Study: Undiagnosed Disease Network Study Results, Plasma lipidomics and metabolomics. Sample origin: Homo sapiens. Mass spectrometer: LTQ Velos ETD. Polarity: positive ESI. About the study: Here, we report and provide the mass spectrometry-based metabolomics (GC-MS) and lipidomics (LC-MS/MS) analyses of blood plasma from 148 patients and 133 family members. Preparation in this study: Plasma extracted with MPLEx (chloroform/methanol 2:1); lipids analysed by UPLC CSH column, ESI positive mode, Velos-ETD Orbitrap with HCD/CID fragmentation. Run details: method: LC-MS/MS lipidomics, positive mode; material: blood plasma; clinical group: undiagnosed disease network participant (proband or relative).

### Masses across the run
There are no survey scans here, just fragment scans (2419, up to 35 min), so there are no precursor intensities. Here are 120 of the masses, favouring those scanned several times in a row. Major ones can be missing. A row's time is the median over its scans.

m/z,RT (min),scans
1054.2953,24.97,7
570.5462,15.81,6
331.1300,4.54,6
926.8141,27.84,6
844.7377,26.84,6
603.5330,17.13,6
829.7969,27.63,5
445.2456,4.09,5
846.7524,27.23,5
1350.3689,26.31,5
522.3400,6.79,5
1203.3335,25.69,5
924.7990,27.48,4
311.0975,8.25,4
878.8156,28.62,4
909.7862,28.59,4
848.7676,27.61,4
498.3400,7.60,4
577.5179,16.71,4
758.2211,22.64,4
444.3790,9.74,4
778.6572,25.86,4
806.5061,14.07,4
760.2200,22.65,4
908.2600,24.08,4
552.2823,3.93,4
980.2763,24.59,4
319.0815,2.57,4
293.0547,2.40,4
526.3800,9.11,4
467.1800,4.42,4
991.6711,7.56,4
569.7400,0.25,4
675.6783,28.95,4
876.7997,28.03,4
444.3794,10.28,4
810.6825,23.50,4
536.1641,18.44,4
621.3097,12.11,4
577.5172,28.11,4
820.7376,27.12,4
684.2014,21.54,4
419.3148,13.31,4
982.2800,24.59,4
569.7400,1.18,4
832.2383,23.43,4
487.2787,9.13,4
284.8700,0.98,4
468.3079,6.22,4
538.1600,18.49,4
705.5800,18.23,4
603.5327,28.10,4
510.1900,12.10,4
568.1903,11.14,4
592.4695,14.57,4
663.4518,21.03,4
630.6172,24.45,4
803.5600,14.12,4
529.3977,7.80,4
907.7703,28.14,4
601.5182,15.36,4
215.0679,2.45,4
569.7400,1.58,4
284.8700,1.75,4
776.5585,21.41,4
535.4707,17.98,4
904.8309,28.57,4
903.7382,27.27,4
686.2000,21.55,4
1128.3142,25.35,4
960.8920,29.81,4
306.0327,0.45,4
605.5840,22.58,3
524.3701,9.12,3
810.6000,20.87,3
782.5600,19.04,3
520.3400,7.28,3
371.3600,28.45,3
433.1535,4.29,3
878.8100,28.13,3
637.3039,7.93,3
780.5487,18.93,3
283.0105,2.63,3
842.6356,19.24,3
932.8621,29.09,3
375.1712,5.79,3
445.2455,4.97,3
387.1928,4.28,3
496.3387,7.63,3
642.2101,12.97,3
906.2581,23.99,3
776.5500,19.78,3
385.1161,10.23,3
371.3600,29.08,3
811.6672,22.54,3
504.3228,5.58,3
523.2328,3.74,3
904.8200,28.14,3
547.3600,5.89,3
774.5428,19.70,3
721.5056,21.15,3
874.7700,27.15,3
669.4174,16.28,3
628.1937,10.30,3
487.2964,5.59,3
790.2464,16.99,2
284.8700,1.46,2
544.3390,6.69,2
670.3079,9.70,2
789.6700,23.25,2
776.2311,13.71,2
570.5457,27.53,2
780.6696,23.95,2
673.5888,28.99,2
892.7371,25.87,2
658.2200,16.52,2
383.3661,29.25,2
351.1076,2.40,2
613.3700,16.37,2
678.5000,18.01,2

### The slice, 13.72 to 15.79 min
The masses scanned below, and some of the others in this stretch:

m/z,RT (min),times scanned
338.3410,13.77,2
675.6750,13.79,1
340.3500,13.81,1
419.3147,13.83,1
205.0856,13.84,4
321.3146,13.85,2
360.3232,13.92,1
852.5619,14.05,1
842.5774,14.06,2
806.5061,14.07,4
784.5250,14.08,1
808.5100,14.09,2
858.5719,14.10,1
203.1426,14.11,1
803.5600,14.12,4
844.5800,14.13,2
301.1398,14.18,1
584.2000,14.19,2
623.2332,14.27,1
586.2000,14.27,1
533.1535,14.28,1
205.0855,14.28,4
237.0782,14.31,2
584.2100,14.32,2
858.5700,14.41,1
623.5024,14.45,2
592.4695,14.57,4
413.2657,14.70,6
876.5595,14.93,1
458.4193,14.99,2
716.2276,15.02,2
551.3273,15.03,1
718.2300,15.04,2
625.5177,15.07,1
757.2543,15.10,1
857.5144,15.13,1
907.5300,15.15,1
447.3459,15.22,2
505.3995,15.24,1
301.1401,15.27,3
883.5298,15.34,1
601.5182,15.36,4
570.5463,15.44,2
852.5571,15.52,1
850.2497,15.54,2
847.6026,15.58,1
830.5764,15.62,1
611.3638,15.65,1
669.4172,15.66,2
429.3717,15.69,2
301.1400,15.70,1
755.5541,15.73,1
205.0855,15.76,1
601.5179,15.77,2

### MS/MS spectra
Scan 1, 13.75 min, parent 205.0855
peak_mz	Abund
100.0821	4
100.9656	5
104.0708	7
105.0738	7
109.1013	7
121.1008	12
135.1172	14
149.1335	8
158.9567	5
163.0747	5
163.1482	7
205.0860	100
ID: Precursor loses C2H2O to 163.0747. Tentative composition C12H13O3+. This scan alone may not settle the call.

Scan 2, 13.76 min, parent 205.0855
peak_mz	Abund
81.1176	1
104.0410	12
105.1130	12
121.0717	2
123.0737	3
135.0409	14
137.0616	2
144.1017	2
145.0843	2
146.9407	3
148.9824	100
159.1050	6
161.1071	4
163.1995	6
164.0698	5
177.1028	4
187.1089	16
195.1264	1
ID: Tentative composition C12H13O3+. This scan alone may not settle the call. Some main peaks are unassigned, so the spectrum may be mixed.

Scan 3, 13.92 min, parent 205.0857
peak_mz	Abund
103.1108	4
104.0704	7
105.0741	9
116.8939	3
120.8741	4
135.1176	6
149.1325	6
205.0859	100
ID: Tentative composition C12H13O3+. This scan alone may not settle the call.

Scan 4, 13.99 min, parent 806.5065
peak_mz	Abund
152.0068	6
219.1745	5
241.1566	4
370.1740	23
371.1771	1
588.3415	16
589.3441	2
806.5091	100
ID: [M+Na]+ of C48H69N3O6; a weak lead is CC(C)Cc1cc(Cn2c(=O)n(Cc3cc(CC(C)C)c(O)c(C(C)(C)C)c3)c(=O)n(Cc3cc(CC(C)C)c(O)c(C(C)(C)C)c3)c2=O)cc(C(C)(C)C)c1O or something close to it.

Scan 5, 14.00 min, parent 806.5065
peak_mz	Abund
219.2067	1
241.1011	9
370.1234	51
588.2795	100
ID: Tentative composition C48H69N3NaO6+. This scan alone may not settle the call.

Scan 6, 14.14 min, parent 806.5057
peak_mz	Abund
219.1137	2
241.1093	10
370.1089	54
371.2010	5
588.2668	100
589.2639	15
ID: Tentative composition C48H69N3NaO6+. This scan alone may not settle the call. Some main peaks are unassigned, so the spectrum may be mixed.

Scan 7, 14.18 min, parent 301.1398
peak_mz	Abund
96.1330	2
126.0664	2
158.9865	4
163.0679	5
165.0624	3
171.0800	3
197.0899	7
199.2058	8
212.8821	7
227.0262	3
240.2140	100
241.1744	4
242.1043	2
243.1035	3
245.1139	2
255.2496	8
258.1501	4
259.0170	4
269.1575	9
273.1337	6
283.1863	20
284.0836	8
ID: Tentative composition C16H22NaO4+. This scan alone may not settle the call.

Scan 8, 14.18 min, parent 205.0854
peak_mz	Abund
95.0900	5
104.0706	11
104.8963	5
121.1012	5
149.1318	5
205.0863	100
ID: Tentative composition C12H13O3+. This scan alone may not settle the call.

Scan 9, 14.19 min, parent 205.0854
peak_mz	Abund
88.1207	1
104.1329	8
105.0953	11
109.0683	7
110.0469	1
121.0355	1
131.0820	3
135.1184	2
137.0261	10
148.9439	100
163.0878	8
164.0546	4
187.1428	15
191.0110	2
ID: Tentative composition C12H13O3+. This scan alone may not settle the call. Some main peaks are unassigned, so the spectrum may be mixed.

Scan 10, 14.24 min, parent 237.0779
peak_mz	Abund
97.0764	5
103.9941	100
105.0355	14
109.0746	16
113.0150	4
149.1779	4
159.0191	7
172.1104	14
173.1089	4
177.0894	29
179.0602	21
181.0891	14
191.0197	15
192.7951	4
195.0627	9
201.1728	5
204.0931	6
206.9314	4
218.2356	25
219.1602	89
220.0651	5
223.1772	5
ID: Tentative composition C12H14ClN2O+. This scan alone may not settle the call. Some main peaks are unassigned, so the spectrum may be mixed.

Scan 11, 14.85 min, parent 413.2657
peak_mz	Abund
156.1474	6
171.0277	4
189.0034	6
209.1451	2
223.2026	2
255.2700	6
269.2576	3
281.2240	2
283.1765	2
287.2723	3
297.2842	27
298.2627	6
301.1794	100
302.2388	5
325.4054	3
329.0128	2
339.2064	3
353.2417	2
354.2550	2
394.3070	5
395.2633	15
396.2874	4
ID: Tentative composition C24H38NaO4+.

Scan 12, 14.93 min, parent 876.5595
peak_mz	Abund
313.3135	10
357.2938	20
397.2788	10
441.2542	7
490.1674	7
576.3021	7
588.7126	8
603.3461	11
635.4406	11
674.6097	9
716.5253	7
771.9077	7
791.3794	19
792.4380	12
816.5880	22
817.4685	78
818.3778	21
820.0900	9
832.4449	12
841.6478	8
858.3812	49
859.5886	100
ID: Tentative composition C45H83NO13P+. This scan alone may not settle the call. Some main peaks are unassigned, so the spectrum may be mixed.

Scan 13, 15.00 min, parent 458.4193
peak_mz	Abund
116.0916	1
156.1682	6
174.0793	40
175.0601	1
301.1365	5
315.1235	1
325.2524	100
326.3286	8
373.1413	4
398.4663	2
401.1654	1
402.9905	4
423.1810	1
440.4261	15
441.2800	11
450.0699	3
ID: Ion formula C27H56NO4+; adduct and structure open. This scan alone may not settle the call. Some main peaks are unassigned, so the spectrum may be mixed.

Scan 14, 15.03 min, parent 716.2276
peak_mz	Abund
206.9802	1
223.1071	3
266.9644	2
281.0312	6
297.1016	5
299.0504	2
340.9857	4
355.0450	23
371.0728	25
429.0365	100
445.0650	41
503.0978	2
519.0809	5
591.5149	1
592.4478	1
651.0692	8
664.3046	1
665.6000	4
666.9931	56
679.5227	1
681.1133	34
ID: Reads as siloxane background ion. This scan alone may not settle the call.

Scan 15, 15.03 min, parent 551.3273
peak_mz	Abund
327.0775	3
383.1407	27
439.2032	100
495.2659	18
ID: Precursor loses C4H8 to 495.2659. Tentatively bis(2,4-ditert-butylphenyl) phenyl phosphate, CC(C)(C)c1ccc(OP(=O)(Oc2ccccc2)Oc2ccc(C(C)(C)C)cc2C(C)(C)C)c(C(C)(C)C)c1 (C34H47O4P, [M+H]+). Class: Organic phosphoric acids and derivatives.
Ranked candidates for C34H47O4P [M+H]+: bis(2,4-ditert-butylphenyl) phenyl phosphate, CC(C)(C)c1ccc(OP(=O)(Oc2ccccc2)Oc2ccc(C(C)(C)C)cc2C(C)(C)C)c(C(C)(C)C)c1 0.55; something else 0.45

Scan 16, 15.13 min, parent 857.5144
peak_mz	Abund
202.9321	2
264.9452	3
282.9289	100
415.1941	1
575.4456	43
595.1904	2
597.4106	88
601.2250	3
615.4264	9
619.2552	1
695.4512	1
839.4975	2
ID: Ion formula C43H79NaO13P+; adduct and structure open. This scan alone may not settle the call.

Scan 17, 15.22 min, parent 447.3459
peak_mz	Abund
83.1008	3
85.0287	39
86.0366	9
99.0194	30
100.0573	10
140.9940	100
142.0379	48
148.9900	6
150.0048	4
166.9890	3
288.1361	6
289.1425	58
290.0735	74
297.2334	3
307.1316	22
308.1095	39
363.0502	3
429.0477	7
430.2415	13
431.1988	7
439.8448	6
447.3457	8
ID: Tentative composition C28H47O4+. Some main peaks are unassigned, so the spectrum may be mixed.

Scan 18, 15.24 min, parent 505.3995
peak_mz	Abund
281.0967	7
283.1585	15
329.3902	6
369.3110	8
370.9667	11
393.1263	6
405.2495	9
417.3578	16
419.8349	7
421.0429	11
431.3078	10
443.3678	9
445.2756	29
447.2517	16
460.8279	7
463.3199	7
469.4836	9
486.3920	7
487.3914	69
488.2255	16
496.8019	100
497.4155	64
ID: Tentative composition C30H53N2O4+. This scan alone may not settle the call. Some main peaks are unassigned, so the spectrum may be mixed.

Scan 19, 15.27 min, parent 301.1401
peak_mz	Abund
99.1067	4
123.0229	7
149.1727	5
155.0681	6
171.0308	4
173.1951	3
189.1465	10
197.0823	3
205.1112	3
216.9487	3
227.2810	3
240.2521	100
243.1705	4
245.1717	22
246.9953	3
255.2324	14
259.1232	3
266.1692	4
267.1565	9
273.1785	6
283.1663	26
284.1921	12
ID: Ion formula C16H22NaO4+; adduct and structure open. This ion alone may not settle the call.

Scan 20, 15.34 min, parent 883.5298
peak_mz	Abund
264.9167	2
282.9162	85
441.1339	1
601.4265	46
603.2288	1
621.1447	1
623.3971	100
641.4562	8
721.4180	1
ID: Tentative composition C45H81NaO13P+. This scan alone may not settle the call.

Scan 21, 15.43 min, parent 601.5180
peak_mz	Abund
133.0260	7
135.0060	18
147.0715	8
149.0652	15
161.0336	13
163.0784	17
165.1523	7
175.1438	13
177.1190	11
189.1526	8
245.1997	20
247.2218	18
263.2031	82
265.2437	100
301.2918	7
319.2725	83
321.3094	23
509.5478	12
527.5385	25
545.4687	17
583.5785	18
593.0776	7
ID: Tentative composition C39H69O4+. This scan alone may not settle the call. Some main peaks are unassigned, so the spectrum may be mixed.

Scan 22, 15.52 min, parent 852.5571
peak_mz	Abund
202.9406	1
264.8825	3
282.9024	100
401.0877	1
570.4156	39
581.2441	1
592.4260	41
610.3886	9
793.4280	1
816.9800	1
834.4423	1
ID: Tentative composition C43H83NO13P+. This ion alone may not settle the call. Some main peaks are unassigned, so the spectrum may be mixed.

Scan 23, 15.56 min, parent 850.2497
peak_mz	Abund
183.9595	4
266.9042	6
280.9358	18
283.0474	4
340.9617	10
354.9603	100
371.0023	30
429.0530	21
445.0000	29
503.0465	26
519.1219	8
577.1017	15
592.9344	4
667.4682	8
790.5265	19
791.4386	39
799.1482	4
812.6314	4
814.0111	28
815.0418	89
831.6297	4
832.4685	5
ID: Reads as siloxane background ion. This scan alone may not settle the call.

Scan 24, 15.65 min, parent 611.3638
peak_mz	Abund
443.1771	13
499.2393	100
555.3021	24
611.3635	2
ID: Precursor loses C4H8 to 555.3021. Tentative composition C40H52O3P+.
Ranked candidates for C40H51O3P [M+H]+: CC(C)(C)c1ccc(OP(Oc2ccc(-c3ccccc3)cc2)Oc2ccc(C(C)(C)C)cc2C(C)(C)C)c(C(C)(C)C)c1 (in silico) 0.10; something else 0.90

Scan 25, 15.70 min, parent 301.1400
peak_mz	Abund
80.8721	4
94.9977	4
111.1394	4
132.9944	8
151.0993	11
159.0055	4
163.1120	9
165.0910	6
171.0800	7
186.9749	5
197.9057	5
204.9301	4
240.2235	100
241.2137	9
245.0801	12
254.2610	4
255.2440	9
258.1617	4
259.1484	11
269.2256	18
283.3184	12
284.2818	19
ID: Tentative composition C16H22NaO4+. This scan alone may not settle the call.

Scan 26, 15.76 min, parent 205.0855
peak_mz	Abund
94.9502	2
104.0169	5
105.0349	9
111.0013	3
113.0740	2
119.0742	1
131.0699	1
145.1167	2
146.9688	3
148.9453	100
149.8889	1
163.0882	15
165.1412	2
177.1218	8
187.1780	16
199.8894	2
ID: Tentative composition C12H13O3+. This scan alone may not settle the call. Some main peaks are unassigned, so the spectrum may be mixed.

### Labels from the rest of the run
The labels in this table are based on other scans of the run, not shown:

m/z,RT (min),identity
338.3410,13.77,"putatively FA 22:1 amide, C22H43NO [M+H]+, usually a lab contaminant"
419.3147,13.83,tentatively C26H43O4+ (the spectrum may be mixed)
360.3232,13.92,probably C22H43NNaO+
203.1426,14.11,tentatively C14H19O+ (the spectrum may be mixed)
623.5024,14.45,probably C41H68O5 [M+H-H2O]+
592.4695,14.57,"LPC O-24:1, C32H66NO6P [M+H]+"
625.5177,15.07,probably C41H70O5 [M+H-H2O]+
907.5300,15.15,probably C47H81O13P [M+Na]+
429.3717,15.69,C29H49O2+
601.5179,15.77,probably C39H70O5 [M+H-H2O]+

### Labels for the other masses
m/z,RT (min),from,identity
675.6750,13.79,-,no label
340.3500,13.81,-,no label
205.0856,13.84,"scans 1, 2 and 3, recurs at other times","tentatively C12H13O3+ (perhaps background, or a peak's tail)"
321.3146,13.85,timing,"probably [M+H-NH3]+ of the molecule that gives 338.3410 (putatively FA 22:1 amide), usually a lab contaminant"
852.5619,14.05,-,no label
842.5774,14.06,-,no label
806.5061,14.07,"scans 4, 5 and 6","tentatively CC(C)Cc1cc(Cn2c(=O)n(Cc3cc(CC(C)C)c(O)c(C(C)(C)C)c3)c(=O)n(Cc3cc(CC(C)C)c(O)c(C(C)(C)C)c3)c2=O)cc(C(C)(C)C)c1O or an isomer, C48H69N3O6 [M+Na]+, usually a lab contaminant"
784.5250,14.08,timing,"probably [M+H]+ of the molecule that gives 806.5061 (C48H69N3O6), usually a lab contaminant"
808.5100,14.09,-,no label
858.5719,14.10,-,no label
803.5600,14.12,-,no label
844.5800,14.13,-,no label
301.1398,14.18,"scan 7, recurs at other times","tentatively C16H22NaO4+ (perhaps background, or a peak's tail)"
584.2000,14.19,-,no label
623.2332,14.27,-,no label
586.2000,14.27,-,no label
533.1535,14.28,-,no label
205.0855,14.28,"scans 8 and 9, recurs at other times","tentatively C12H13O3+ (perhaps background, or a peak's tail)"
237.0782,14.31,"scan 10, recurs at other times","tentatively C12H14ClN2O+ (the spectrum may be mixed) (perhaps background, or a peak's tail)"
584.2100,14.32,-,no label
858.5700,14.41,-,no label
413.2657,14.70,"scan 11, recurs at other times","tentatively C24H38NaO4+ (perhaps background, or a peak's tail)"
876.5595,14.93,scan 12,tentatively C45H83NO13P+ (the spectrum may be mixed)
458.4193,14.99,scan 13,probably C27H56NO4+ (the spectrum may be mixed)
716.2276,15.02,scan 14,probably a siloxane background ion
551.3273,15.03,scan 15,"tentatively bis(2,4-ditert-butylphenyl) phenyl phosphate, C34H47O4P [M+H]+, usually a lab contaminant"
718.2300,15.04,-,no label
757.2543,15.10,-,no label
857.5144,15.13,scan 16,probably C43H79NaO13P+
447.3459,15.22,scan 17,tentatively C28H47O4+ (the spectrum may be mixed)
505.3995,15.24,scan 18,tentatively C30H53N2O4+ (the spectrum may be mixed)
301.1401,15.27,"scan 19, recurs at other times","probably C16H22NaO4+ (perhaps background, or a peak's tail)"
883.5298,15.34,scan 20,tentatively C45H81NaO13P+
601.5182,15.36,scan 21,tentatively C39H69O4+ (the spectrum may be mixed)
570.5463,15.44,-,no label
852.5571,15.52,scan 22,tentatively C43H83NO13P+ (the spectrum may be mixed)
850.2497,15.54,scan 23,probably a siloxane background ion
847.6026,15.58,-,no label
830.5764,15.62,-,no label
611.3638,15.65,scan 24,tentatively C40H52O3P+
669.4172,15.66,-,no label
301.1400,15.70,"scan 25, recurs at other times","tentatively C16H22NaO4+ (perhaps background, or a peak's tail)"
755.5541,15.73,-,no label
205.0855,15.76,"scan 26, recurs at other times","tentatively C12H13O3+ (the spectrum may be mixed) (perhaps background, or a peak's tail)"

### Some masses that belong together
- At 13.77 min, 2 masses probably come from one molecule, putatively FA 22:1 amide (C22H43NO), usually a lab contaminant: 338.3410 [M+H]+ and 321.3146 [M+H-NH3]+.
- At 14.07 min, 2 masses probably come from one molecule, tentatively CC(C)Cc1cc(Cn2c(=O)n(Cc3cc(CC(C)C)c(O)c(C(C)(C)C)c3)c(=O)n(Cc3cc(CC(C)C)c(O)c(C(C)(C)C)c3)c2=O)cc(C(C)(C)C)c1O or an isomer (C48H69N3O6), usually a lab contaminant: 806.5061 [M+Na]+ and 784.5250 [M+H]+.